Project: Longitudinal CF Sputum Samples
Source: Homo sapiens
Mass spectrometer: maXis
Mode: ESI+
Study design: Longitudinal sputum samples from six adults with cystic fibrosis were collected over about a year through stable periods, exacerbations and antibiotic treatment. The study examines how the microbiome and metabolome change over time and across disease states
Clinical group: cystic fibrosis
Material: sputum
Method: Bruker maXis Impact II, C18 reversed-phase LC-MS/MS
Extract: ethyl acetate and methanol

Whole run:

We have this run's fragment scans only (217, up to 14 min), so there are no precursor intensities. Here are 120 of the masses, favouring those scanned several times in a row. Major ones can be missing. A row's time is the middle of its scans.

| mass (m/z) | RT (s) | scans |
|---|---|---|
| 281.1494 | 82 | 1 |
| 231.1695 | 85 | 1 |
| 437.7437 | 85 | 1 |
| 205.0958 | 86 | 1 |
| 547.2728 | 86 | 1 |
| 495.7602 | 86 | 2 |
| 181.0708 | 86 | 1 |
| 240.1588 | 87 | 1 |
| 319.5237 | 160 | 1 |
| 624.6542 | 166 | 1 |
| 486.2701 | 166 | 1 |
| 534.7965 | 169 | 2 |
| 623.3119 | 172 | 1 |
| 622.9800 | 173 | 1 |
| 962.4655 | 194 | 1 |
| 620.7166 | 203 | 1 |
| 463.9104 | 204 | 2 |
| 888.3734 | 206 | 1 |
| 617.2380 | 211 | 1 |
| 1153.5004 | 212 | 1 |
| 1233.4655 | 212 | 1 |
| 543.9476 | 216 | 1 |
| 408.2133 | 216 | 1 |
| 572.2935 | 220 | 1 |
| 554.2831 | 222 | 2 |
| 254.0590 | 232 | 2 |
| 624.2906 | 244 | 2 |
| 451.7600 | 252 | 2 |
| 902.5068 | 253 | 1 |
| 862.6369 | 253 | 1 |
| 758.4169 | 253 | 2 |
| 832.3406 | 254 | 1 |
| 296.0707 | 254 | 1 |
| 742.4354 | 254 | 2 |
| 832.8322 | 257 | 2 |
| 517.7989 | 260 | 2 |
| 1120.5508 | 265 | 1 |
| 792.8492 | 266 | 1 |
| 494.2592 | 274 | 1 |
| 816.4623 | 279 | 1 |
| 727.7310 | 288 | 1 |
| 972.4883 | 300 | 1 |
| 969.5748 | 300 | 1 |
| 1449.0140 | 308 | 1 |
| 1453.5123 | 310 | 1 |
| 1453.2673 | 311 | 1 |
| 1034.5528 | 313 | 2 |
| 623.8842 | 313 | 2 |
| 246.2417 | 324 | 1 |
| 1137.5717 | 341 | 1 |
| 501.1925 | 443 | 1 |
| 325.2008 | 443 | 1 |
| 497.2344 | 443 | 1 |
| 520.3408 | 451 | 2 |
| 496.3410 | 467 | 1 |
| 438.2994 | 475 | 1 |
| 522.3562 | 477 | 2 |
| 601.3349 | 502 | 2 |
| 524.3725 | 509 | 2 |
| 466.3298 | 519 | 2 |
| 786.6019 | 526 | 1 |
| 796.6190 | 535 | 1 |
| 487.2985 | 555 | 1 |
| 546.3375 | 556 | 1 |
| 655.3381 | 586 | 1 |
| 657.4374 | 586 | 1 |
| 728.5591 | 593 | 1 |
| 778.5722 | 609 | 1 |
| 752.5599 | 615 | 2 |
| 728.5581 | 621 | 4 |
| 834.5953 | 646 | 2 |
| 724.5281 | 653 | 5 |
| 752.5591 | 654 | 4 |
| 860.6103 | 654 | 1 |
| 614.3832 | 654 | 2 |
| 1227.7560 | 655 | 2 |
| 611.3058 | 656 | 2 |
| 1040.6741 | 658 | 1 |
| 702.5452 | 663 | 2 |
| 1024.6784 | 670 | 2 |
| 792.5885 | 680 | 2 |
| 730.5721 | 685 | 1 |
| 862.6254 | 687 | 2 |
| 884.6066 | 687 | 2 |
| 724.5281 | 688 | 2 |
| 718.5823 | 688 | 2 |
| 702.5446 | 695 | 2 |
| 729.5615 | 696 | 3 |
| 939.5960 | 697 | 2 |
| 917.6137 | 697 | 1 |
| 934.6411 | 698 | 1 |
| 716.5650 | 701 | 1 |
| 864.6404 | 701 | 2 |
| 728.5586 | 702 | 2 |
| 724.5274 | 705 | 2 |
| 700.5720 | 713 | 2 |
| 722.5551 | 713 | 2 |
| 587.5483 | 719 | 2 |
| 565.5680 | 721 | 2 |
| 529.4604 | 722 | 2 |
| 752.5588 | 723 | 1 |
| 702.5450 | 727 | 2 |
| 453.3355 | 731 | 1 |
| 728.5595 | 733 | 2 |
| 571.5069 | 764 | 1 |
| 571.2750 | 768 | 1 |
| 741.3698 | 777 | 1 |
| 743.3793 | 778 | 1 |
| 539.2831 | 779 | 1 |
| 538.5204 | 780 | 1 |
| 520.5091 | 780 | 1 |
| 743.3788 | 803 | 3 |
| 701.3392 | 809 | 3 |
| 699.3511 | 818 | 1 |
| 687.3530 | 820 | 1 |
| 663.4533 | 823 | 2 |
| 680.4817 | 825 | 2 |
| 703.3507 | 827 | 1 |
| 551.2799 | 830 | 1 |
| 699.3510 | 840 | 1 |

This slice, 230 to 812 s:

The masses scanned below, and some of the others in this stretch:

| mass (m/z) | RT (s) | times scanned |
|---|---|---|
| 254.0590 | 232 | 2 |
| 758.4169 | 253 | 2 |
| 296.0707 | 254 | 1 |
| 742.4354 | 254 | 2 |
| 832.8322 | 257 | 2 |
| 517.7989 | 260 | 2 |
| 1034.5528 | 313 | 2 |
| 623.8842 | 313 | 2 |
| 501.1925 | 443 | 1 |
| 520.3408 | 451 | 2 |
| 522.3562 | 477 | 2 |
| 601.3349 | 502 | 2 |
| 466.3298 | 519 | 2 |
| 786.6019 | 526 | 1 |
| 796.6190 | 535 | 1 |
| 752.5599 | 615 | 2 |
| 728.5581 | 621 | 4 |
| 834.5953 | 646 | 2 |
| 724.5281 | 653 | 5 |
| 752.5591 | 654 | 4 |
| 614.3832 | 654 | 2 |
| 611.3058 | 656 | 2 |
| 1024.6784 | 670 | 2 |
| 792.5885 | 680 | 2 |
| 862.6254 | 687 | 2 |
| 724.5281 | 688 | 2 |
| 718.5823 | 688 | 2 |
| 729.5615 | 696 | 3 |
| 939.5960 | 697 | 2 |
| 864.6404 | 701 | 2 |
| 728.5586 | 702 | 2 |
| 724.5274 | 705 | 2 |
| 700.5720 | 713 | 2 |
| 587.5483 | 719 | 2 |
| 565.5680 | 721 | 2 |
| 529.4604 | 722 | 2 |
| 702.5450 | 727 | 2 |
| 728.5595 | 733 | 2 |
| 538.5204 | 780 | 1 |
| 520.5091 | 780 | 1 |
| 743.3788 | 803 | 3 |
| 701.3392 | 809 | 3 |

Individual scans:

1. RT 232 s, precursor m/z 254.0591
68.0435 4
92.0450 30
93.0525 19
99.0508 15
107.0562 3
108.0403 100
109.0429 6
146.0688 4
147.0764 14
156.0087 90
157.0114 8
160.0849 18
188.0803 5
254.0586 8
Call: C10H12N3O3S+; most likely C10H11N3O3S as [M+H]+. No structure assigned. Class: Benzene and substituted derivatives.

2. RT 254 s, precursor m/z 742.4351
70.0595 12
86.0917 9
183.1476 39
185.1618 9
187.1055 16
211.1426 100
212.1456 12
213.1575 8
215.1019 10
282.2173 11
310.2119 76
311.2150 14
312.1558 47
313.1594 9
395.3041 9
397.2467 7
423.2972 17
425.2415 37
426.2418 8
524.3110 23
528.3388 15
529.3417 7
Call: C34H60N7O11+; most likely C34H59N7O11 as [M+H]+. No structure assigned.
Peak assignments:
  310.2119: C16H28N3O3+
  282.2173: C15H28N3O2+
  215.1019: C9H15N2O4+
  211.1426: C9H17N5O+•

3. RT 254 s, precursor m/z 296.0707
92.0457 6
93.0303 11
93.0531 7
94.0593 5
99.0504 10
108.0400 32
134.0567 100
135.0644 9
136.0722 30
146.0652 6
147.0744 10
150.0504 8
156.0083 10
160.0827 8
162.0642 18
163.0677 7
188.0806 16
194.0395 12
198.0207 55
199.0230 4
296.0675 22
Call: [M+H]+, C12H13N3O4S, C(C)(=O)Nc1ccc(S(=O)(=O)Nc2cc(C)on2)cc1, Acetyl-sulfamethoxazole [level 2]. (Benzene and substituted derivatives).
Peak assignments:
  296.0675: precursor
  194.0395: C10H10O2S+•
  150.0504: C3H8N3O4+
  134.0567: C3H8N3O3+

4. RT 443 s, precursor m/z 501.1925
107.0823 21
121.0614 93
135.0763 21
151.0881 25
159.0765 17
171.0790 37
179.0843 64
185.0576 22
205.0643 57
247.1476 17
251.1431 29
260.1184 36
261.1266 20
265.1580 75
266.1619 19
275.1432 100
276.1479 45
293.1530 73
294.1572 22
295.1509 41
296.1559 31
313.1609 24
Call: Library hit: Fluticasone propionate; C25H31F3O5S; [M+H]+; CCC(=O)OC1(C(=O)SCF)C(C)CC2C3CC(F)C4=CC(=O)C=CC4(C)C3(F)C(O)CC21C. Compound class: Steroids and steroid derivatives.
Peak assignments:
  293.1530: C20H21O2+
  265.1580: C19H21O+
  261.1266: C19H17O+
  251.1431: C18H19O+
  247.1476: C19H19+
  205.0643: C15H9O+
  185.0576: C10H8F3+

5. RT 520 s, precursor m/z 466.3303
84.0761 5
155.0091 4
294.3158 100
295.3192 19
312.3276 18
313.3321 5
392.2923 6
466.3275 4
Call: C23H49NO6P+; most likely C23H48NO6P as [M+H]+. No structure assigned. Class: Glycerophospholipids.
Peak assignments:
  466.3275: precursor
  392.2923: C20H43NO4P+ loss of C3H6O2
  312.3276: C20H42NO+
  294.3158: C20H40N+
Candidates for C23H48NO6P [M+H]+, with the chance of each:
  9% CCCCCCCCC=CCCCCCCCCNCCOP(=O)(O)OCC(O)CO (in silico)
  91% not listed

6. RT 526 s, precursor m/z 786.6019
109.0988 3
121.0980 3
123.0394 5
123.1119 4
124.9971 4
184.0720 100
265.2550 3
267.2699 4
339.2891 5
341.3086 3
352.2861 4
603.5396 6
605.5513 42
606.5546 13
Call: PC 36:2, C44H84NO8P, [M+H]+; phosphatidylcholine by its class-specific fragments.
Peak assignments:
  605.5513: C39H73O4+
  352.2861: C21H38NO3+
  339.2891: C21H39O3+

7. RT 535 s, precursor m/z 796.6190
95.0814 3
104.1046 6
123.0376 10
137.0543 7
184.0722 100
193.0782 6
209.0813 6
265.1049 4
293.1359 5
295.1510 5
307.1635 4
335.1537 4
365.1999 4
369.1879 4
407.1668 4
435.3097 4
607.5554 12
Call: [M+H]+ of PC O-38:4, C46H86NO7P (rule-based lipid annotation).
Peak assignments:
  209.0813: C11H13O4+

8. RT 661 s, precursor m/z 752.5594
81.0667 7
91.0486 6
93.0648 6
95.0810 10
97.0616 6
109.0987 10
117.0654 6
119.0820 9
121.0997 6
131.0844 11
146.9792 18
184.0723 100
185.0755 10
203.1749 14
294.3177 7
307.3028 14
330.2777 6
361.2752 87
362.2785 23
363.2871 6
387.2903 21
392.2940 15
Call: C43H79NO7P+; most likely C43H78NO7P as [M+H]+. No structure assigned.
Peak assignments:
  387.2903: C25H39O3+
  361.2752: C23H37O3+

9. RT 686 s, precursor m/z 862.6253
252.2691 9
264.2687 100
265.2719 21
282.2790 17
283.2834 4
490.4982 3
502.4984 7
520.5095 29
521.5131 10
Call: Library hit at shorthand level: Hex2Cer 18:1;O2/16:0 | C46H87NO13 | [M+H]+. Double-bond positions are not determined. Belongs to dihexosylceramide.
Peak assignments:
  520.5095: C34H66NO2+
  502.4984: C34H64NO+
  490.4982: C33H64NO+
  282.2790: C18H36NO+
  264.2687: C18H34N+
  252.2691: C17H34N+

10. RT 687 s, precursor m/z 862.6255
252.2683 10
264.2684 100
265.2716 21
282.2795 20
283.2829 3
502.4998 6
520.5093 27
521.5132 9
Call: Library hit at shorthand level: Hex2Cer 18:1;O2/16:0 | C46H87NO13 | [M+H]+. Compound class: dihexosylceramide.
Peak assignments:
  520.5093: C34H66NO2+
  502.4998: C34H64NO+
  282.2795: C18H36NO+
  264.2684: C18H34N+
  252.2683: C17H34N+

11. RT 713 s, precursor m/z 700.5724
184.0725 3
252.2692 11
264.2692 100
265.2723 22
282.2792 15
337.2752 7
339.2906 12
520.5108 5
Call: Fragments are those of a hexosylceramide. Mass fits HexCer 18:1;O2/16:0, C40H77NO8, as [M+H]+.
Peak assignments:
  520.5108: C34H66NO2+
  339.2906: C21H39O3+
  337.2752: C21H37O3+
  282.2792: C18H36NO+
  264.2692: C18H34N+
  252.2692: C17H34N+

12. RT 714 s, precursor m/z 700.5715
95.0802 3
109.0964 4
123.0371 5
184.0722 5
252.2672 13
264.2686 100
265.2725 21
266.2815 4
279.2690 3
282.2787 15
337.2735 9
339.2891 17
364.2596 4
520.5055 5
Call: Level 3: HexCer 18:1;O2/16:0 | C40H77NO8 | [M+H]+.
Peak assignments:
  339.2891: C21H39O3+
  337.2735: C21H37O3+
  282.2787: C18H36NO+
  264.2686: C18H34N+

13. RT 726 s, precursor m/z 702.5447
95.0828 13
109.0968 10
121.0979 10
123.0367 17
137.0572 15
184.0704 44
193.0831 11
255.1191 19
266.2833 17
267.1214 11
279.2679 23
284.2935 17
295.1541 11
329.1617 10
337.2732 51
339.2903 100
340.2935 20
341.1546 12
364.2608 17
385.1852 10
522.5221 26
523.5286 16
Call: Composition C39H77NO7P+; not identified further. Class: Glycerophospholipids.
Peak assignments:
  364.2608: C18H39NO4P+
  339.2903: C21H39O3+
  337.2732: C21H37O3+
  279.2679: C19H35O+
  266.2833: C18H36N+

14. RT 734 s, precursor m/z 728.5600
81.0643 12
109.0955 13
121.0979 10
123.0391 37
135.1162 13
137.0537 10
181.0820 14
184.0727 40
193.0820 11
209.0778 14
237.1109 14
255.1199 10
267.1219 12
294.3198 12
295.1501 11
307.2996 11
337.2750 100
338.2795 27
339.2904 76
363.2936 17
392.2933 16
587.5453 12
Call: Composition C41H79NO7P+; not identified further. Class: Glycerophospholipids.
Peak assignments:
  363.2936: C26H37N+•
  339.2904: C21H39O3+
  337.2750: C21H37O3+
  307.2996: C21H39O+
  184.0727: C5H15NO4P+
  135.1162: C10H15+

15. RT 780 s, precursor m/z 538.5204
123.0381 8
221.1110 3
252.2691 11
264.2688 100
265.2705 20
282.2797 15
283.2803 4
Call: Fragments are those of a ceramide. Mass fits Cer 18:1;O2/16:0, C34H67NO3, as [M+H]+. Double-bond positions are not determined.
Peak assignments:
  282.2797: C18H36NO+
  264.2688: C18H34N+
  252.2691: C17H34N+

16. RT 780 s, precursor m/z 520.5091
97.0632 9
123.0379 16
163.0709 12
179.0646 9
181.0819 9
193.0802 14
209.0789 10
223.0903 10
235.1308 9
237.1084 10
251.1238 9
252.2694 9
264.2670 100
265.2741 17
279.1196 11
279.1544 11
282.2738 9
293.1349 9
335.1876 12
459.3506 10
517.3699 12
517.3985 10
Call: Appears at about the same time as scan 15, and together they fit one molecule, C34H67NO3, as [M+H]+ there and [M+H-H2O]+ here. Level 3: Cer 18:1;O2/16:0 | C34H67NO3 | [M+H-H2O]+.
Peak assignments:
  252.2694: C17H34N+

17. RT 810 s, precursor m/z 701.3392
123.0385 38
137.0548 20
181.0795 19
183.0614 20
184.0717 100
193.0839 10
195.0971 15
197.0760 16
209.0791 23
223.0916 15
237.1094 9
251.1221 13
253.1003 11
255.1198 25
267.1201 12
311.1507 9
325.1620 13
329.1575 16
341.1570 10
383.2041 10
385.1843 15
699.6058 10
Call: Best formula C42H47F3N2O2S as [M+H]+; not identified further.
Peak assignments:
  383.2041: C24H31O2S+
  341.1570: C21H25O2S+
  329.1575: C20H25O2S+
  193.0839: C9H12F3O+
  184.0717: C10H13FS+•
  181.0795: C9H13N2S+
  137.0548: C4H10FN2S+

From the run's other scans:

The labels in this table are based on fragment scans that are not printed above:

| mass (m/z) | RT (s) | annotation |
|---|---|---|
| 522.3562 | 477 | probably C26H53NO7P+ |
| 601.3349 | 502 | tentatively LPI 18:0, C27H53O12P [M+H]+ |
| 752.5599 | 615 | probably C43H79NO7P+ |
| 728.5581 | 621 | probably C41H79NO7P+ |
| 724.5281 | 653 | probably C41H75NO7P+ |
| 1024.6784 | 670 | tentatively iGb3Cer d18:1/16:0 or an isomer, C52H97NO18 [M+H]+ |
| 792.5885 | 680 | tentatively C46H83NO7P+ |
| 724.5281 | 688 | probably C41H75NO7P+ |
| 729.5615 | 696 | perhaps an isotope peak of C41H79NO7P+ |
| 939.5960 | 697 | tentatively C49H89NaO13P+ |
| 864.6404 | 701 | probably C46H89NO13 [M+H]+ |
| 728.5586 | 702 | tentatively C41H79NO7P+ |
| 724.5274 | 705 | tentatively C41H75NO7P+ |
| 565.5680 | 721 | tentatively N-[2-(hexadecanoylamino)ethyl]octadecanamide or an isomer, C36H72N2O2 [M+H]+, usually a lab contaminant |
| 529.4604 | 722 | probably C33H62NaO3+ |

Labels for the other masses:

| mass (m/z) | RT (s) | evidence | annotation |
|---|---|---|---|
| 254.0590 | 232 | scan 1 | probably C10H11N3O3S [M+H]+ |
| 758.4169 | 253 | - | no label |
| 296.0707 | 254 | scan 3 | putatively Acetyl-sulfamethoxazole, C12H13N3O4S [M+H]+ |
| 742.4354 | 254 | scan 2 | probably C34H59N7O11 [M+H]+ |
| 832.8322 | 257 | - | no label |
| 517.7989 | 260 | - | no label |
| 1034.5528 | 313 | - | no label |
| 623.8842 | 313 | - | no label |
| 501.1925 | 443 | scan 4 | putatively Fluticasone propionate, C25H31F3O5S [M+H]+ |
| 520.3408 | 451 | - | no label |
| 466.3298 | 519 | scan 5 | probably C23H48NO6P [M+H]+ |
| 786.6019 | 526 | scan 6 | PC 36:2, C44H84NO8P [M+H]+ |
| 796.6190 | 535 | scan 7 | PC O-38:4, C46H86NO7P [M+H]+ |
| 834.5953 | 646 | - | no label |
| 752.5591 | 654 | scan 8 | probably C43H78NO7P [M+H]+ |
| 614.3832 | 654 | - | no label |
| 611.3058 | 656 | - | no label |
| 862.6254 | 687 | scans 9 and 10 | putatively Hex2Cer 18:1;O2/16:0, C46H87NO13 [M+H]+ |
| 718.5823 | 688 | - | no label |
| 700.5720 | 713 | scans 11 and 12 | HexCer 18:1;O2/16:0, C40H77NO8 [M+H]+ |
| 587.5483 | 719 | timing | probably [M+Na]+ of the molecule that gives 565.5680 (tentatively N-[2-(hexadecanoylamino)ethyl]octadecanamide or an isomer), usually a lab contaminant |
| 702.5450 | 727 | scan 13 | C39H77NO7P+ |
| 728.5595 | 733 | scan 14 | C41H79NO7P+ |
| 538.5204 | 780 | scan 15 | Cer 18:1;O2/16:0, C34H67NO3 [M+H]+ |
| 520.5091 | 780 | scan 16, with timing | probably [M+H-H2O]+ of the molecule that gives 538.5204 (Cer 18:1;O2/16:0) |
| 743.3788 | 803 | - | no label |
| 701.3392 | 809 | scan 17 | probably C42H47F3N2O2S [M+H]+ |

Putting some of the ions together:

- At 721 s, 2 masses probably come from one molecule, tentatively N-[2-(hexadecanoylamino)ethyl]octadecanamide or an isomer (C36H72N2O2), usually a lab contaminant: 565.5680 [M+H]+ and 587.5483 [M+Na]+.
- At 780 s, 2 masses probably come from one molecule, Cer 18:1;O2/16:0 (C34H67NO3): 538.5204 [M+H]+ and 520.5091 [M+H-H2O]+.